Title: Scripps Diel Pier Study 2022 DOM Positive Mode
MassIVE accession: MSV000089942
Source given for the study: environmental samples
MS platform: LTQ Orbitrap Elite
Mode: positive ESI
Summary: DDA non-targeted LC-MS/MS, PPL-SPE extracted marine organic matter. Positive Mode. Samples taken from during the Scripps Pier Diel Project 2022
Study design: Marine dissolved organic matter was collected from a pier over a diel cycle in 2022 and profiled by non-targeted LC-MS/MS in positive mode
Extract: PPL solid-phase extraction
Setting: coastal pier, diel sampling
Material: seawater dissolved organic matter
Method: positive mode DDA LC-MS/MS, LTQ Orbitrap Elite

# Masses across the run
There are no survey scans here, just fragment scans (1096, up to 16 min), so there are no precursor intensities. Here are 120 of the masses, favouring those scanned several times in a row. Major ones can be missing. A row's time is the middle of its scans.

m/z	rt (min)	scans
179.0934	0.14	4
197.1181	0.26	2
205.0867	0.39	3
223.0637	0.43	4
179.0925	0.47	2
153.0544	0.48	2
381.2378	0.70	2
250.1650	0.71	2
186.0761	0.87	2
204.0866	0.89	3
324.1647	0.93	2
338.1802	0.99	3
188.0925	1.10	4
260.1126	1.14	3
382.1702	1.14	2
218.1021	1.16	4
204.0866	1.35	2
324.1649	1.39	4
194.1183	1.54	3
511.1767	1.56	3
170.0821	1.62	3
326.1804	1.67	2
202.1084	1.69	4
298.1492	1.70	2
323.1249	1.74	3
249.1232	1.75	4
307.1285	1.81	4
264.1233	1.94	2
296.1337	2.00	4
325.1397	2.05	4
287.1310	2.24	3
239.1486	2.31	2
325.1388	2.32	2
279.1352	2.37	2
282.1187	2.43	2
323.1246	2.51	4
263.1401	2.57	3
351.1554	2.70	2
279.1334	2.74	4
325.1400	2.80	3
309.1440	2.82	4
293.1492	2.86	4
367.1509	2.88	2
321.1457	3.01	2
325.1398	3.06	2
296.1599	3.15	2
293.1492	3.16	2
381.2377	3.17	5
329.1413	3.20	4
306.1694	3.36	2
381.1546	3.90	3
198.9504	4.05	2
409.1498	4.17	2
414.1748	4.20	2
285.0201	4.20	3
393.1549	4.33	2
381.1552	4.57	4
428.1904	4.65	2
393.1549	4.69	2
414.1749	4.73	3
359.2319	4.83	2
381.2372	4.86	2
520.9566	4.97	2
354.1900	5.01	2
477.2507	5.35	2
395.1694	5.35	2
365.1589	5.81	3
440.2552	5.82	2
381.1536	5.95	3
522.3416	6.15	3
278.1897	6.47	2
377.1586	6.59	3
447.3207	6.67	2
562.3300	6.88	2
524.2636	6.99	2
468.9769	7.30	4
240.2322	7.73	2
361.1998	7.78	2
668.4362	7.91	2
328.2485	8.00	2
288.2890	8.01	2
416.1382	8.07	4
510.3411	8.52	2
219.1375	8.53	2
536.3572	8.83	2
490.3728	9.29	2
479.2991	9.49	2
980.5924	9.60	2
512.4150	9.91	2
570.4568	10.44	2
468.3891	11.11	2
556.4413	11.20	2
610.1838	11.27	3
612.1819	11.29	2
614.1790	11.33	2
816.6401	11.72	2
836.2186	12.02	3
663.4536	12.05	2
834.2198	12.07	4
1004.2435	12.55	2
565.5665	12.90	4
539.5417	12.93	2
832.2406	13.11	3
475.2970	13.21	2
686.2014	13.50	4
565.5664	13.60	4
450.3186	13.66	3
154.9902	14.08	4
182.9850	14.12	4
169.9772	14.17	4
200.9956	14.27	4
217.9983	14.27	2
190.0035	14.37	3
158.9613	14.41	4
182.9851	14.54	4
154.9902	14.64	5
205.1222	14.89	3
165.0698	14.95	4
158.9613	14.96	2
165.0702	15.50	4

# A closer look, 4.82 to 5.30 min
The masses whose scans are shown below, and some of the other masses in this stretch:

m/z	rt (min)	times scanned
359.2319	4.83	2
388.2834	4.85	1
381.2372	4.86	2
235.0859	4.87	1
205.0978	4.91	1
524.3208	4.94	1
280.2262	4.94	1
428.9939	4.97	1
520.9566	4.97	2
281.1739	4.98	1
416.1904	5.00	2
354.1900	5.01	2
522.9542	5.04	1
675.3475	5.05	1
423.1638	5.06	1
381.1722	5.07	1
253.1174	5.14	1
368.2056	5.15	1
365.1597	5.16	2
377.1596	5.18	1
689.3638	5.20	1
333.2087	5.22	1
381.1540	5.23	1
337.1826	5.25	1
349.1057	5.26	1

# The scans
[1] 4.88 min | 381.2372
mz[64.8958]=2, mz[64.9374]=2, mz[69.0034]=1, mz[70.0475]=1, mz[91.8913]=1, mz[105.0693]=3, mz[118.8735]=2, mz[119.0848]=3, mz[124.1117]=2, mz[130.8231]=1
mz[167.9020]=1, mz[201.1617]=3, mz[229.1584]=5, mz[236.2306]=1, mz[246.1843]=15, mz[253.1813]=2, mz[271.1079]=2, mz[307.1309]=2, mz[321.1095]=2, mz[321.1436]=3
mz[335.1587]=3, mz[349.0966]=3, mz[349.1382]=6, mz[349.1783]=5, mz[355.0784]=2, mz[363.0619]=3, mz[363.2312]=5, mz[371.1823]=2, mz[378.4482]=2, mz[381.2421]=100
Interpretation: Fragments with one fitting formula: 124.1117 C8H14N+, 119.0848 C9H11+, 105.0693 C8H9+.

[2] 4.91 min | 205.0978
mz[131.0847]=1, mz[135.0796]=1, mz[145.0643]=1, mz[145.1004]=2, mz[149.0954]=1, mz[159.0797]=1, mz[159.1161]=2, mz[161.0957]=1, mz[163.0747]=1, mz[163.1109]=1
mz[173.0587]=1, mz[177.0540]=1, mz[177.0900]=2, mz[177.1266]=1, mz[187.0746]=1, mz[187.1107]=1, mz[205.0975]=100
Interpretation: Composition C11H13N2O2+; not identified further.

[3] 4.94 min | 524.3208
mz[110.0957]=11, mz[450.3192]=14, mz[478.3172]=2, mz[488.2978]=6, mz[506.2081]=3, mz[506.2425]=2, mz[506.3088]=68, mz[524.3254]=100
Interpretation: Precursor loses H2O to 506.3088, C2H2O3 to 450.3192. Ranked ion formulas (unconfirmed): C28H46NO8+, score 0.94. If right, neutral C28H45NO8, [M+H]+. Under C28H46NO8+: assigned ions: 506.3088 C28H44NO7+, 488.2978 C28H42NO6+, 450.3192 C26H44NO5+, 110.0957 C7H12N+.

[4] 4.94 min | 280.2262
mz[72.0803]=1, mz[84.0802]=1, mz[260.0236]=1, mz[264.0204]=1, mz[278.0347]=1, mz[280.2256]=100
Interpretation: Ion formula probably C17H30NO2+.

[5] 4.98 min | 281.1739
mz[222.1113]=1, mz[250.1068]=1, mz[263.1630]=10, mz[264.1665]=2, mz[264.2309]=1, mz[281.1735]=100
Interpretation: Ion C16H25O4+, likely [M+H]+ of C16H24O4; structure open. Confidence 0.78.
Peaks: 263.1630: C16H23O3+ (H2O lost); 281.1735: precursor

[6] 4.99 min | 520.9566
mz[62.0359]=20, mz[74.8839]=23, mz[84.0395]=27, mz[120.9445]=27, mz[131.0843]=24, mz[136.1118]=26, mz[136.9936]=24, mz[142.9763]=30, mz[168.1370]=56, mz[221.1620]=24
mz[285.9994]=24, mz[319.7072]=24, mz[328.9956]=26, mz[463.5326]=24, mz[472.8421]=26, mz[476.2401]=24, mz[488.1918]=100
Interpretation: Fragments with one fitting formula: 136.1118 C9H14N+, 131.0843 C10H11+.

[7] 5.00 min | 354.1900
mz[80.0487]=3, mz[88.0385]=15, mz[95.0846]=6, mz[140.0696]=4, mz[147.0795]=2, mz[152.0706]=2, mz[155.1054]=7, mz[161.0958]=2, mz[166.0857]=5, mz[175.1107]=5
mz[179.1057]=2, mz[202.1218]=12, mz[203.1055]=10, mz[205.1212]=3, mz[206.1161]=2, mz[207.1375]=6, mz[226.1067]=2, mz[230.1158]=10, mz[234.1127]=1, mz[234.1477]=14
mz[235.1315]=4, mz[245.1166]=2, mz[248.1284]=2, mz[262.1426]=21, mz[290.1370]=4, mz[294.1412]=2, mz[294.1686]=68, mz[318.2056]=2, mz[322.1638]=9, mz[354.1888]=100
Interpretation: Ion C18H28NO6+, likely [M+H]+ of C18H27NO6; structure open. Confidence 0.93.
Structure candidates for C18H27NO6 [M+H]+, most likely first: COC(=O)CC1C(C(C)=CC=CC(C)C(=O)OC)CNC1C(=O)OC (in silico): 14%; none of these: 86%
Peaks: 88.0385: C3H6NO2+; 95.0846: C7H11+; 140.0696: C7H10NO2+; 155.1054: C9H15O2+; 166.0857: C9H12NO2+; 175.1107: C12H15O+; 202.1218: C13H16NO+; 203.1055: C13H15O2+; 205.1212: C13H17O2+; 207.1375: C13H19O2+; 234.1477: C14H20NO2+; 235.1315: C14H19O3+; 262.1426: C15H20NO3+ (C3H8O3 lost); 290.1370: C16H20NO4+; 294.1686: C16H24NO4+ (C2H4O2 lost); 322.1638: C17H24NO5+ (CH4O lost); 354.1888: precursor

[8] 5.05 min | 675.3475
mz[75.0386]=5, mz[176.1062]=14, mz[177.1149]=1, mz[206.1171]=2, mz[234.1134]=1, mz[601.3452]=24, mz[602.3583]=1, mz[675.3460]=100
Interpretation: Precursor loses C2H2O3 to 601.3452. Ranked ion formulas (unconfirmed): C35H51N2O11+, score 0.15.

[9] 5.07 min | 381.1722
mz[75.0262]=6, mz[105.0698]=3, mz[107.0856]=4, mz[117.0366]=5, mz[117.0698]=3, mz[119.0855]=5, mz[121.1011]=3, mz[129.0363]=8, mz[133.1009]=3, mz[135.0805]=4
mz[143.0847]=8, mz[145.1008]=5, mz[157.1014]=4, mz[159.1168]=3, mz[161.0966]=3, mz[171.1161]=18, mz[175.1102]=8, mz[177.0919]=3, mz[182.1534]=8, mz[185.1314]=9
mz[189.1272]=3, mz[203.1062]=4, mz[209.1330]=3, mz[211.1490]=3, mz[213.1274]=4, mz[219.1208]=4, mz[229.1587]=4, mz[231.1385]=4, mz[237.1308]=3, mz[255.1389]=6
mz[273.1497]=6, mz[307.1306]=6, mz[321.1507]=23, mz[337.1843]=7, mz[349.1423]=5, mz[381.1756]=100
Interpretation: Precursor loses C2H4O2 to 321.1507. Fragments with one fitting formula: 171.1161 C13H15+, 159.1168 C12H15+, 145.1008 C11H13+, 143.0847 C11H11+, 135.0805 C9H11O+, 133.1009 C10H13+, 121.1011 C9H13+, 119.0855 C9H11+, 117.0698 C9H9+, 107.0856 C8H11+, 105.0698 C8H9+.

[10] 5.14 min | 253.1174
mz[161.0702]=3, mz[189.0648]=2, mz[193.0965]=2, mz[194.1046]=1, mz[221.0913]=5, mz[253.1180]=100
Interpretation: Ion C12H17N2O4+, likely [M+H]+ of C12H16N2O4; structure open. Confidence 0.98. Likely class: Benzene and substituted derivatives.
Structure candidates for C12H16N2O4 [M+H]+, most likely first: COC(=O)Nc1cc(C)c(NC(=O)OC)cc1C (in silico): 11%; methyl 3-[5-(3-methoxy-3-oxopropyl)pyrazin-2-yl]propanoate, COC(=O)CCc1cnc(CCC(=O)OC)cn1: 7%; COC(=O)CCc1cnc(CCC(=O)OC)nc1: 3%; none of these: 79%
Peaks: 161.0702: C9H9N2O+ (C3H8O3 lost); 189.0648: C10H9N2O2+; 193.0965: C10H13N2O2+ (C2H4O2 lost); 194.1046: C10H14N2O2+•; 221.0913: C11H13N2O3+ (CH4O lost); 253.1180: precursor

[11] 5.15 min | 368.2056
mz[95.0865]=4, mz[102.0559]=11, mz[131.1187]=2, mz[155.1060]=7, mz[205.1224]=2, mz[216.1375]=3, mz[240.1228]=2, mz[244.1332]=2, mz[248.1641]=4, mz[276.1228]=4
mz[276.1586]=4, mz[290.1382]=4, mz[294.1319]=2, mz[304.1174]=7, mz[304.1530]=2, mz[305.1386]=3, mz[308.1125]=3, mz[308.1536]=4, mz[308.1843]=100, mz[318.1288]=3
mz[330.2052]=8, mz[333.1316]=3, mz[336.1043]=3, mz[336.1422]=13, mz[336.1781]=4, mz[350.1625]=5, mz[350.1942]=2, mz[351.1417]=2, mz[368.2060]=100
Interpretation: Ion C19H30NO6+, likely [M+H]+ of C19H29NO6; structure open. Confidence 0.85.
Peaks: 155.1060: C9H15O2+; 308.1843: C17H26NO4+ (C2H4O2 lost); 336.1781: C18H26NO5+ (CH4O lost); 368.2060: precursor

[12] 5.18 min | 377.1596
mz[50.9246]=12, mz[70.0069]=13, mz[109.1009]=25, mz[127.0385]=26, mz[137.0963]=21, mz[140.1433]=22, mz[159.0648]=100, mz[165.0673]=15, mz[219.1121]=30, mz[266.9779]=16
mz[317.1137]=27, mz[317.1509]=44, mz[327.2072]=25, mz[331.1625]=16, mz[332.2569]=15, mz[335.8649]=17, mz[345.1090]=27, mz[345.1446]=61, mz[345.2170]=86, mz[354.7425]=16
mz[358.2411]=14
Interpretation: Fragments with one fitting formula: 140.1433 C9H18N+, 137.0963 C9H13O+, 127.0385 C6H7O3+, 109.1009 C8H13+.

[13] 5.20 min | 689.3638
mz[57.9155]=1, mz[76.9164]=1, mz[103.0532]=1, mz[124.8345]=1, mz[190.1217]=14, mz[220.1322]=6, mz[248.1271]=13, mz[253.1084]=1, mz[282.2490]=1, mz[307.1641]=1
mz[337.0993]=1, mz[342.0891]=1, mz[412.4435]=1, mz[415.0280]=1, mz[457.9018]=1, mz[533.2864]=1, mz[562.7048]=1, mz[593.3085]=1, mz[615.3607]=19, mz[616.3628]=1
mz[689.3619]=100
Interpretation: Precursor loses C2H2O3 to 615.3607. Ranked ion formulas (unconfirmed): C36H53N2O11+, score 0.25.

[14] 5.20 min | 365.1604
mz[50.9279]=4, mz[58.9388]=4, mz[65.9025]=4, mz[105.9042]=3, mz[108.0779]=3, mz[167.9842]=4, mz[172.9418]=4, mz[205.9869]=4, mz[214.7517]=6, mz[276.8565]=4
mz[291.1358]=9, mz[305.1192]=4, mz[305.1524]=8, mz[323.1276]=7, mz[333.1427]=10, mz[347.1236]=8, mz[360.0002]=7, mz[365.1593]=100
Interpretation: Ion formula probably C19H25O7+. A better scan would help confirm this.

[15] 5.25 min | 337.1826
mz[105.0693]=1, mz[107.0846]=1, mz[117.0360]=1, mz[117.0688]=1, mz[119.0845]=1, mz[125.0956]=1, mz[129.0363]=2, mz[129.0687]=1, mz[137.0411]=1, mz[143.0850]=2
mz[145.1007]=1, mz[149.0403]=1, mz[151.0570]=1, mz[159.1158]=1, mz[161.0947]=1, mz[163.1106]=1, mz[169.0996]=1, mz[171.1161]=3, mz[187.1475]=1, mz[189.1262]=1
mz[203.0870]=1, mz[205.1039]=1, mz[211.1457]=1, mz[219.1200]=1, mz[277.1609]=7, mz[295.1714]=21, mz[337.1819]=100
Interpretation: Ion formula probably C19H29O3S+. Confidence 0.82.
Peaks: 105.0693: C8H9+; 107.0846: C8H11+; 117.0360: C5H9OS+; 125.0956: C8H13O+; 129.0363: C6H9OS+; 137.0411: C8H9S+; 143.0850: C11H11+; 145.1007: C11H13+; 151.0570: C9H11S+; 159.1158: C12H15+; 171.1161: C13H15+; 277.1609: C17H25OS+ (C2H4O2 lost); 295.1714: C17H27O2S+ (C2H2O lost); 337.1819: precursor

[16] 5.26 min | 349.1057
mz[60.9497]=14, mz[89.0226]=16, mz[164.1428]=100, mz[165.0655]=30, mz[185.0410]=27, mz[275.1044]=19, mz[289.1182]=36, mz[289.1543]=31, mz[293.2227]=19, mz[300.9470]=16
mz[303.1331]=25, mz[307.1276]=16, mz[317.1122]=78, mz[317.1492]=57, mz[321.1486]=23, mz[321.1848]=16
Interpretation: Precursor loses C2H2O3 to 275.1044. Fragments with one fitting formula: 164.1428 C11H18N+, 89.0226 C3H5O3+.

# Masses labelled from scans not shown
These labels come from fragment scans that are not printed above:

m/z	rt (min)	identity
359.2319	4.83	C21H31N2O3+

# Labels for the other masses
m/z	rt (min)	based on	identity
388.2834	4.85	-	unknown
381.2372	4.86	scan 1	unknown
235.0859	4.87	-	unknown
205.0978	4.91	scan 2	probably C11H13N2O2+
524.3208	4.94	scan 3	unknown
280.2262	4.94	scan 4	tentatively C17H30NO2+
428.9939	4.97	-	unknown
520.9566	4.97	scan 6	unknown
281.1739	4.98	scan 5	probably C16H24O4 [M+H]+
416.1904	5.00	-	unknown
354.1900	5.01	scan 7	probably C18H27NO6 [M+H]+
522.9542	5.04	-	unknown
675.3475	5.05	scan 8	unknown
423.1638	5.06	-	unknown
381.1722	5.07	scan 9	unknown
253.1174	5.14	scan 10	probably C12H16N2O4 [M+H]+
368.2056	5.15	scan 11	probably C19H29NO6 [M+H]+
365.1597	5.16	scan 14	tentatively C19H25O7+
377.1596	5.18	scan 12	unknown
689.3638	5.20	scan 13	unknown
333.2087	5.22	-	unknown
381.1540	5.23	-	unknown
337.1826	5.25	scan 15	tentatively C19H29O3S+
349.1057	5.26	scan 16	unknown